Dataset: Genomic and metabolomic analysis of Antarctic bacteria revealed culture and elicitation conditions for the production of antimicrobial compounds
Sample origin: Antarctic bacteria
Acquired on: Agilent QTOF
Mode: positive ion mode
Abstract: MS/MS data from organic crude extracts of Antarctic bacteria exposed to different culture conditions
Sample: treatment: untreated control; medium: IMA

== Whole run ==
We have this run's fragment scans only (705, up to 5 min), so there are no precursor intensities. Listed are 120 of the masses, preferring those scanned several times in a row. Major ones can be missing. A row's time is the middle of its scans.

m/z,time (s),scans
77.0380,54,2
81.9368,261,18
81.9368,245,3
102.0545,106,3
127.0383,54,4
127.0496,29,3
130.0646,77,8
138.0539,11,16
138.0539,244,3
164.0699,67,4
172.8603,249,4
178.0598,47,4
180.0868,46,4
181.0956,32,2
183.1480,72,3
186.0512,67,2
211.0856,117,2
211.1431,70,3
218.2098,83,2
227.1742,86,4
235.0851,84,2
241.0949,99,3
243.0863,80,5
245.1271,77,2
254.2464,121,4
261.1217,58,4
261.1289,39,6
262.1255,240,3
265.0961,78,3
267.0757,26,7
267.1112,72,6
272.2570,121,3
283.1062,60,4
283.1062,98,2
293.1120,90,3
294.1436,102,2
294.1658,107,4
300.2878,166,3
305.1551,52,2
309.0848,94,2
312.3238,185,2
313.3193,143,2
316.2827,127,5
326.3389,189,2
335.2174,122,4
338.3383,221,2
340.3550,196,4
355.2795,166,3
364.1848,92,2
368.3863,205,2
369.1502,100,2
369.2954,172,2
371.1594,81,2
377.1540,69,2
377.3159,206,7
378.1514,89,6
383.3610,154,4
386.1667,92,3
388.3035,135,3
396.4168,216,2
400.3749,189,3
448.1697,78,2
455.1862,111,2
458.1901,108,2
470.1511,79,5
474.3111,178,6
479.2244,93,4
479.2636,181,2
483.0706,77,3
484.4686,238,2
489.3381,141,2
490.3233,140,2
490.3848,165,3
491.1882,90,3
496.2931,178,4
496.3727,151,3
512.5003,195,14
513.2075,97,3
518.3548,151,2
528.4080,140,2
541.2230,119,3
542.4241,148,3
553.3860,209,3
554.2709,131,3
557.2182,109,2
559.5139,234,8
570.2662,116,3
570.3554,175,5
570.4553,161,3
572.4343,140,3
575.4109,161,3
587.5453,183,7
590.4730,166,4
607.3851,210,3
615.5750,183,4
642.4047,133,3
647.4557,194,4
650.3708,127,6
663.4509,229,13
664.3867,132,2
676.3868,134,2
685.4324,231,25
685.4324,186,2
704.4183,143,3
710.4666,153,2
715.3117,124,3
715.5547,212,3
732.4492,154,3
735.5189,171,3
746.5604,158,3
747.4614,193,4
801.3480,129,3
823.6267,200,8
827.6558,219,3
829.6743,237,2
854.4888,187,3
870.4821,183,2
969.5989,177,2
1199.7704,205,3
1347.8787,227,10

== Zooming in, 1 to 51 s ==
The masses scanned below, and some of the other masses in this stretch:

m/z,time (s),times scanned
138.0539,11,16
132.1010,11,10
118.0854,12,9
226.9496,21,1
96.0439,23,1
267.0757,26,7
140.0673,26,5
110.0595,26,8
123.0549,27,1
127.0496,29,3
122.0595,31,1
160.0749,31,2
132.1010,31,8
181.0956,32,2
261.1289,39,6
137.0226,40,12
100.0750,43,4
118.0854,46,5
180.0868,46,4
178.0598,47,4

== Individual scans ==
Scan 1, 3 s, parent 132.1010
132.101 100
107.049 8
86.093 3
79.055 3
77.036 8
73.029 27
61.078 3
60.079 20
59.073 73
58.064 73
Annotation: Ion C6H14NO2+, likely [M+H]+ of C6H13NO2; structure open.
Assigned peaks:
- 58.064 = C3H8N+ (C3H6O2 lost)
- 73.029 = C3H5O2+ (C3H9N lost)
- 79.055 = C6H7+ (2 H2O + NH3 lost)
- 132.101 = C6H14NO2+ precursor
Ranked candidates for C6H13NO2 [M+H]+:
- Beta-alanine betaine, C[N+](C)(C)CCC(=O)[O-] 0.56
- other 0.44

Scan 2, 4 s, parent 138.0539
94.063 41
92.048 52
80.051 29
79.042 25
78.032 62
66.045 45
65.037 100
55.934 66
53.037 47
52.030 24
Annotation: The ion is C7H8NO2+. Class: Pyridines and derivatives.
Assigned peaks:
- 53.037 = C4H5+ (C3H3NO2 lost)
- 65.037 = C5H5+ (C2H3NO2 lost)
- 78.032 = C5H4N+ (C2H4O2 lost)
- 80.051 = C5H6N+ (C2H2O2 lost)
- 92.048 = C6H6N+ (CH2O2 lost)

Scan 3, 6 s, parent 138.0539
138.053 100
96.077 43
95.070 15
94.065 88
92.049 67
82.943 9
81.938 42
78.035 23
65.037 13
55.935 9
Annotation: The ion is C7H8NO2+. Class: Pyridines and derivatives.
Assigned peaks:
- 65.037 = C5H5+ (C2H3NO2 lost)
- 92.049 = C6H6N+ (CH2O2 lost)
- 94.065 = C6H8N+ (CO2 lost)
- 138.053 = C7H8NO2+ precursor

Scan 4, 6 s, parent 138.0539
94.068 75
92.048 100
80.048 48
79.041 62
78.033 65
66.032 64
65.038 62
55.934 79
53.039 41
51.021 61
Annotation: The ion is C7H8NO2+. Class: Pyridines and derivatives.
Assigned peaks:
- 51.021 = C4H3+ (C3H5NO2 lost)
- 53.039 = C4H5+ (C3H3NO2 lost)
- 65.038 = C5H5+ (C2H3NO2 lost)
- 78.033 = C5H4N+ (C2H4O2 lost)
- 80.048 = C5H6N+ (C2H2O2 lost)
- 92.048 = C6H6N+ (CH2O2 lost)

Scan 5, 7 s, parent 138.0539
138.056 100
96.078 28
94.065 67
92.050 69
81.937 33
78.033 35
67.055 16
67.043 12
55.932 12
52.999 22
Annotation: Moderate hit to Trigonelline, C[n+]1cccc(C(=O)[O-])c1; C7H7NO2 as [M+H]+. The formula is firmer than the structure. (Pyridines and derivatives).
Assigned peaks:
- 67.055 = C5H7+ (C2HNO2 lost)
- 78.033 = C5H4N+ (C2H4O2 lost)
- 92.050 = C6H6N+ (CH2O2 lost)
- 94.065 = C6H8N+ (CO2 lost)
- 138.056 = C7H8NO2+ precursor

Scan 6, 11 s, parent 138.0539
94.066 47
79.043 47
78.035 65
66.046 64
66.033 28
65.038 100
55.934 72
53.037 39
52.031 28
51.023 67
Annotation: The ion is C7H8NO2+.
Assigned peaks:
- 51.023 = C4H3+ (C3H5NO2 lost)
- 53.037 = C4H5+ (C3H3NO2 lost)
- 65.038 = C5H5+ (C2H3NO2 lost)
- 66.033 = C4H4N+ (C3H4O2 lost)
- 94.066 = C6H8N+ (CO2 lost)

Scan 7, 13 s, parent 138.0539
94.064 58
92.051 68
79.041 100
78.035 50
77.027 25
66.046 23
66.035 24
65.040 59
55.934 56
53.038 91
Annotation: The ion is C7H8NO2+. Class: Pyridines and derivatives.
Assigned peaks:
- 53.038 = C4H5+ (C3H3NO2 lost)
- 65.040 = C5H5+ (C2H3NO2 lost)
- 66.035 = C4H4N+ (C3H4O2 lost)
- 78.035 = C5H4N+ (C2H4O2 lost)
- 92.051 = C6H6N+ (CH2O2 lost)
- 94.064 = C6H8N+ (CO2 lost)

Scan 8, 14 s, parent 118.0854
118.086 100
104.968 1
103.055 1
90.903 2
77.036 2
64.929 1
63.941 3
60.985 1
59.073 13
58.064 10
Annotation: The ion is C5H12NO2+. Class: Carboxylic acids and derivatives.
Assigned peaks:
- 58.064 = C3H8N+ (C2H4O2 lost)
- 118.086 = C5H12NO2+ precursor

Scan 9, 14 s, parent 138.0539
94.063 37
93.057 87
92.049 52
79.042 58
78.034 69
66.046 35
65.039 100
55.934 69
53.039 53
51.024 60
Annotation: The ion is C7H8NO2+.
Assigned peaks:
- 51.024 = C4H3+ (C3H5NO2 lost)
- 53.039 = C4H5+ (C3H3NO2 lost)
- 65.039 = C5H5+ (C2H3NO2 lost)
- 78.034 = C5H4N+ (C2H4O2 lost)
- 92.049 = C6H6N+ (CH2O2 lost)

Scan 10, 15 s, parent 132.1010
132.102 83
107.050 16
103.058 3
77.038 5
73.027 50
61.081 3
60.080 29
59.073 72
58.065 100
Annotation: Ion C6H14NO2+, likely [M+H]+ of C6H13NO2; structure open.
Assigned peaks:
- 58.065 = C3H8N+ (C3H6O2 lost)
- 60.080 = C3H10N+ (C3H4O2 lost)
- 73.027 = C3H5O2+ (C3H9N lost)
- 132.102 = C6H14NO2+ precursor
Ranked candidates for C6H13NO2 [M+H]+:
- Beta-alanine betaine, C[N+](C)(C)CCC(=O)[O-] 0.56
- other 0.44

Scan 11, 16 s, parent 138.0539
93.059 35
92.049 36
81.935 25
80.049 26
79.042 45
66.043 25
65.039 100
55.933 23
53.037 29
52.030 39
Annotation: The ion is C7H8NO2+. Class: Pyridines and derivatives.
Assigned peaks:
- 53.037 = C4H5+ (C3H3NO2 lost)
- 65.039 = C5H5+ (C2H3NO2 lost)
- 80.049 = C5H6N+ (C2H2O2 lost)
- 92.049 = C6H6N+ (CH2O2 lost)

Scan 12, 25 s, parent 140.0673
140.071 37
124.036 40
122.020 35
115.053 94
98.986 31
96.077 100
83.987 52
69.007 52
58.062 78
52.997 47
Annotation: Tentative composition C5H11NNaO2+. A better scan would help confirm this. Much of the strong signal is not assigned to this ion.

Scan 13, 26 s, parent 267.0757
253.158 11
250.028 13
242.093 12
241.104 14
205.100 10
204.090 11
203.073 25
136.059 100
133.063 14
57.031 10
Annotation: Tentative composition C10H16N2NaO3S+. A better scan would help confirm this.
Assigned peaks:
- 203.073 = C9H15O3S+ (CHN2Na lost)
Ranked candidates for C10H16N2O3S [M+Na]+:
- Cyclo(L-Pro-OMet), C[S+]([O-])CCC1NC(=O)C2CCCN2C1=O 0.26
- other 0.74

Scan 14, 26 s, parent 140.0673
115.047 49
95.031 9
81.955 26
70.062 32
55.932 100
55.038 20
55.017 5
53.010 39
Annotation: Tentative composition C5H11NNaO2+. A better scan would help confirm this. Much of the strong signal is not assigned to this ion.

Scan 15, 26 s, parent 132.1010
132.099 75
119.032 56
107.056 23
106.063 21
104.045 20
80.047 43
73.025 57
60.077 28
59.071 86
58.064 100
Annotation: Low-mass fragments fit 58.064 C3H8N+. No confident formula. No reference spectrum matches.

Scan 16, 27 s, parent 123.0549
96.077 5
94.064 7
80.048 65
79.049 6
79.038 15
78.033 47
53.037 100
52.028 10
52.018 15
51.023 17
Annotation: Nicotinamide, NC(=O)c1cccnc1; C6H6N2O, [M+H]+. No standard was run. Class: Pyridines and derivatives.
Assigned peaks:
- 51.023 = C4H3+ (C2H4N2O lost)
- 52.018 = C3H2N+ (C3H5NO lost)
- 53.037 = C4H5+ (C2H2N2O lost)
- 78.033 = C5H4N+ (CH3NO lost)
- 80.048 = C5H6N+ (HNCO lost)
Ranked candidates for C6H6N2O [M+H]+:
- Nicotinamide, NC(=O)c1cccnc1 0.91
- other 0.09

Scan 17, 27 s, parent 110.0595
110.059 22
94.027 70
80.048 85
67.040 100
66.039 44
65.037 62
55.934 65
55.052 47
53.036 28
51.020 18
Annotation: The ion is C6H8NO+. A better scan would help confirm this. Much of the strong signal is not assigned to this ion.

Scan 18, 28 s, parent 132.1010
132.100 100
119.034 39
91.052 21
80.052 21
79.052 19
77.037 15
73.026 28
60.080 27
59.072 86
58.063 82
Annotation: The ion is C6H14NO2+. A better scan would help confirm this. Much of the strong signal is not assigned to this ion.

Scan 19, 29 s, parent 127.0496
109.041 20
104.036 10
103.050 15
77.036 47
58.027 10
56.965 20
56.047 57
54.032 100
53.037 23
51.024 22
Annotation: Ion C5H7N2O2+, likely [M+H]+ of C5H6N2O2; structure open.

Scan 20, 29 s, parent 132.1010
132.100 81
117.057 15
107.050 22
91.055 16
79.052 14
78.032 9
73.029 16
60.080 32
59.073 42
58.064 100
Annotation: The ion is C6H14NO2+. A better scan would help confirm this.
Assigned peaks:
- 58.064 = C3H8N+ (C3H6O2 lost)
- 60.080 = C3H10N+ (C3H4O2 lost)
- 73.029 = C3H5O2+ (C3H9N lost)
- 132.100 = C6H14NO2+ precursor
Ranked candidates:
- (2-hydroxy-3-oxopropyl)-trimethylazanium, C[N+](C)(C)CC(O)C=O as [M]+ 0.17
- Beta-alanine betaine, C[N+](C)(C)CCC(=O)[O-] as [M+H]+ 0.13
- other 0.70

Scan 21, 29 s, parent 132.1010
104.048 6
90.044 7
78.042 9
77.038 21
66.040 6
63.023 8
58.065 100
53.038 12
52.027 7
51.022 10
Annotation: The ion is C6H14NO2+. A better scan would help confirm this.
Assigned peaks:
- 51.022 = C4H3+
- 53.038 = C4H5+
- 58.065 = C3H8N+ (C3H6O2 lost)
- 63.023 = C5H3+

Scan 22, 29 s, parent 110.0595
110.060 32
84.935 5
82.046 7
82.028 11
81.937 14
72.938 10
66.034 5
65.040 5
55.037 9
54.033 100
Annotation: Ion C6H8NO+, likely [M+H]+ of C6H7NO; structure open. A better scan would help confirm this.
Assigned peaks:
- 54.033 = C3H4N+ (C3H4O lost)
- 65.040 = C5H5+ (CH3NO lost)
- 66.034 = C4H4N+ (C2H4O lost)
- 82.028 = C4H4NO+ (C2H4 lost)
- 110.060 = C6H8NO+ precursor
Ranked candidates for C6H7NO [M+H]+:
- 4,5-dimethylpyrrol-3-one, CC1=C(C)C(=O)C=N1 0.19
- 3,6-dihydro-2H-furo[2,3-b]pyrrole, c1cc2c([nH]1)OCC2 0.05
- 2-(oxomethylidene)pentanenitrile, CCCC(=C=O)C#N 0.03
- 2-ethenyl-5-methyl-1,3-oxazole, C=Cc1ncc(C)o1 0.03
- other 0.70

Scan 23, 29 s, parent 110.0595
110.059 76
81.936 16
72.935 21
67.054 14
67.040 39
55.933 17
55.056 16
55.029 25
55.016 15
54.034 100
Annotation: Ion C6H8NO+, likely [M+H]+ of C6H7NO; structure open.
Assigned peaks:
- 54.034 = C3H4N+ (C3H4O lost)
- 55.016 = C3H3O+ (C3H5N lost)
- 55.056 = C4H7+ (C2HNO lost)
- 67.054 = C5H7+ (HNCO lost)
- 110.059 = C6H8NO+ precursor

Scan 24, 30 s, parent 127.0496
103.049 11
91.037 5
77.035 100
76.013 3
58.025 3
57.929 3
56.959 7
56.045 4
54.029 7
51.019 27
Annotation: Tentative composition C5H7N2O2+. A better scan would help confirm this.

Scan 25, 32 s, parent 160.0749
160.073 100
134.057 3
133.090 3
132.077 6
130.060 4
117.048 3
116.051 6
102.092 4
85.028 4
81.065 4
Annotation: Tentative composition C10H10NO+. A better scan would help confirm this.

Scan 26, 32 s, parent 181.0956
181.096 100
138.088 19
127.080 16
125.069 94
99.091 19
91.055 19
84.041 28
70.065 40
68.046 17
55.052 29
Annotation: The ion is C9H13N2O2+. A better scan would help confirm this. Much of the strong signal is not assigned to this ion.

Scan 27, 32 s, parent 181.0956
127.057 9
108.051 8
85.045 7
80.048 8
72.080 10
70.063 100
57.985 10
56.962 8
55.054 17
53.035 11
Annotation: The ion is C9H13N2O2+. A better scan would help confirm this.
Assigned peaks:
- 55.054 = C4H7+
- 70.063 = C4H8N+
- 72.080 = C4H10N+
- 80.048 = C5H6N+

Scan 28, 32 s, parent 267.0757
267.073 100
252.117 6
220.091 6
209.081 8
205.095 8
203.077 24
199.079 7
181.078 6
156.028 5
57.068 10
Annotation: Losses from the precursor: C3H2O3 to 181.078. No confident formula. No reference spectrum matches.

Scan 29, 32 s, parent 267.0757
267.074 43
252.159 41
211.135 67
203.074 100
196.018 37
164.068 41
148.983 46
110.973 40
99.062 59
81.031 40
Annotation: Tentative composition C10H16N2NaO3S+. A better scan would help confirm this.
Assigned peaks:
- 81.031 = C3H6NaO+
- 164.068 = C7H11NNaO2+
- 203.074 = C9H15O3S+ (CHN2Na lost)
- 267.074 = C10H16N2NaO3S+ precursor
Ranked candidates for C10H16N2O3S [M+Na]+:
- Cyclo(L-Pro-OMet), C[S+]([O-])CCC1NC(=O)C2CCCN2C1=O 0.26
- other 0.74

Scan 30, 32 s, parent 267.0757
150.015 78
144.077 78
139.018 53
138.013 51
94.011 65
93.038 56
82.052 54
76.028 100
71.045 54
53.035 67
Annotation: Tentative composition C10H16N2NaO3S+. A better scan would help confirm this.
Assigned peaks:
- 93.038 = C3H9OS+
- 144.077 = C8H11NNa+
- 150.015 = C5H5NNaO3+
Ranked candidates for C10H16N2O3S [M+Na]+:
- Cyclo(L-Pro-OMet), C[S+]([O-])CCC1NC(=O)C2CCCN2C1=O 0.26
- other 0.74

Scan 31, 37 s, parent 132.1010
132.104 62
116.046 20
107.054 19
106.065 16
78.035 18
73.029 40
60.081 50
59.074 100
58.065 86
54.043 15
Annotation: Low-mass fragments fit 73.029 C3H5O2+, 60.081 C3H10N+, 58.065 C3H8N+. Candidate ion formulas, none certain: C6H14NO2+ 0.32. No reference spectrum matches.

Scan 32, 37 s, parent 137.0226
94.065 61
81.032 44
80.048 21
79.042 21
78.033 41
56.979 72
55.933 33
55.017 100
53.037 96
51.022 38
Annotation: The ion is C7H5O3+. Much of the strong signal is not assigned to this ion.

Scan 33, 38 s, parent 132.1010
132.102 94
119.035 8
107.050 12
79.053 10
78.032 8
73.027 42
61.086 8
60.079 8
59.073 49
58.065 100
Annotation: The ion is C6H14NO2+. A better scan would help confirm this.
Assigned peaks:
- 58.065 = C3H8N+ (C3H6O2 lost)
- 73.027 = C3H5O2+ (C3H9N lost)
- 79.053 = C6H7+ (2 H2O + NH3 lost)
- 132.102 = C6H14NO2+ precursor
Ranked candidates:
- (2-hydroxy-3-oxopropyl)-trimethylazanium, C[N+](C)(C)CC(O)C=O as [M]+ 0.17
- Beta-alanine betaine, C[N+](C)(C)CCC(=O)[O-] as [M+H]+ 0.13
- other 0.70

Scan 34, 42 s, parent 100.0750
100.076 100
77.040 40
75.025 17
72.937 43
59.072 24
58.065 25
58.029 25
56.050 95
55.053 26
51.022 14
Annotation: Ion C5H10NO+, likely [M+H]+ of C5H9NO; structure open.
Assigned peaks:
- 51.022 = C4H3+
- 55.053 = C4H7+ (CH3NO lost)
- 56.050 = C3H6N+ (C2H4O lost)
- 58.029 = C2H4NO+ (C3H6 lost)
- 58.065 = C3H8N+ (C2H2O lost)
- 100.076 = C5H10NO+ precursor

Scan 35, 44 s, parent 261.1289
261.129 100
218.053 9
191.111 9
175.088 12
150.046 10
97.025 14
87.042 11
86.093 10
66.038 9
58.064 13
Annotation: Low-mass fragments fit 58.064 C3H8N+. No confident formula. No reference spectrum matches.

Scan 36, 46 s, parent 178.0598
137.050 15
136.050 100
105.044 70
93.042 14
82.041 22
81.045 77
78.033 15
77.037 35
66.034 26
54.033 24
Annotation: Tentative composition C8H8N3O2+.
Assigned peaks:
- 54.033 = C3H4N+
- 66.034 = C4H4N+
- 77.037 = C6H5+
- 78.033 = C5H4N+
- 81.045 = C4H5N2+ (C4H3NO2 lost)
- 105.044 = C6H5N2+ (C2H3NO2 lost)
- 136.050 = C6H6N3O+ (C2H2O lost)

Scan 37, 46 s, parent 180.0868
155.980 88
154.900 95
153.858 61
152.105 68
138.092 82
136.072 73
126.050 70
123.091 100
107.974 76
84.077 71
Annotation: No confident formula. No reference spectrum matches.

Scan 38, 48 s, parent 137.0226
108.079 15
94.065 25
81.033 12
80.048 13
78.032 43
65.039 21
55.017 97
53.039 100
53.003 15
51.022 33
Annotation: The ion is C7H5O3+.
Assigned peaks:
- 51.022 = C4H3+ (C3H2O3 lost)
- 53.003 = C3HO+ (C4H4O2 lost)
- 53.039 = C4H5+ (C3O3 lost)
- 55.017 = C3H3O+ (C4H2O2 lost)
- 65.039 = C5H5+ (C2O3 lost)
- 81.033 = C5H5O+ (C2O2 lost)
Ranked candidates for C7H4O3 [M+H]+:
- 1,3-benzodioxol-2-one, O=c1oc2ccccc2o1 0.13
- furo[3,2-b]pyran-2-one, O=c1cc2occcc-2o1 0.04
- other 0.83

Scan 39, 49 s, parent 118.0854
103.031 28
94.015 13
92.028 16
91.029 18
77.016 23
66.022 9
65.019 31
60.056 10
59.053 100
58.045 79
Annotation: Tentative composition C5H12NO2+. Much of the strong signal is not assigned to this ion.

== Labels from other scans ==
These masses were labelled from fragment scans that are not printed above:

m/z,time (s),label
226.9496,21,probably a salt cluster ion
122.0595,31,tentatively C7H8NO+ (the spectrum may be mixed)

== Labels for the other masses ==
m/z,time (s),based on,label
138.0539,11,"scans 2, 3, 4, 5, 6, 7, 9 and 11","tentatively Trigonelline or an isomer, C7H7NO2 [M+H]+"
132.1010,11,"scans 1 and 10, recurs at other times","probably C6H13NO2 [M+H]+ (perhaps background, or a peak's tail)"
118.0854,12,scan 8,C5H12NO2+
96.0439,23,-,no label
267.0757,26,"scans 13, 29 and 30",tentatively C10H16N2NaO3S+
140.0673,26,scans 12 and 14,tentatively C5H11NNaO2+ (the spectrum may be mixed)
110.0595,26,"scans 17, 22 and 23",probably C6H7NO [M+H]+
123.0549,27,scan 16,"Nicotinamide, C6H6N2O [M+H]+"
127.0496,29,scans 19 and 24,probably C5H6N2O2 [M+H]+
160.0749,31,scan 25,tentatively C10H10NO+
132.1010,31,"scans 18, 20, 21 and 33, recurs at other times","probably C6H14NO2+ (the spectrum may be mixed) (perhaps background, or a peak's tail)"
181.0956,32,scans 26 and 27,probably C9H13N2O2+ (the spectrum may be mixed)
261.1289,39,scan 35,no label
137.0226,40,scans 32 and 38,probably C7H5O3+ (the spectrum may be mixed)
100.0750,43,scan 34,probably C5H9NO [M+H]+
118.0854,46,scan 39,tentatively C5H12NO2+ (the spectrum may be mixed)
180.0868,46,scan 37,no label
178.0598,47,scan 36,tentatively C8H8N3O2+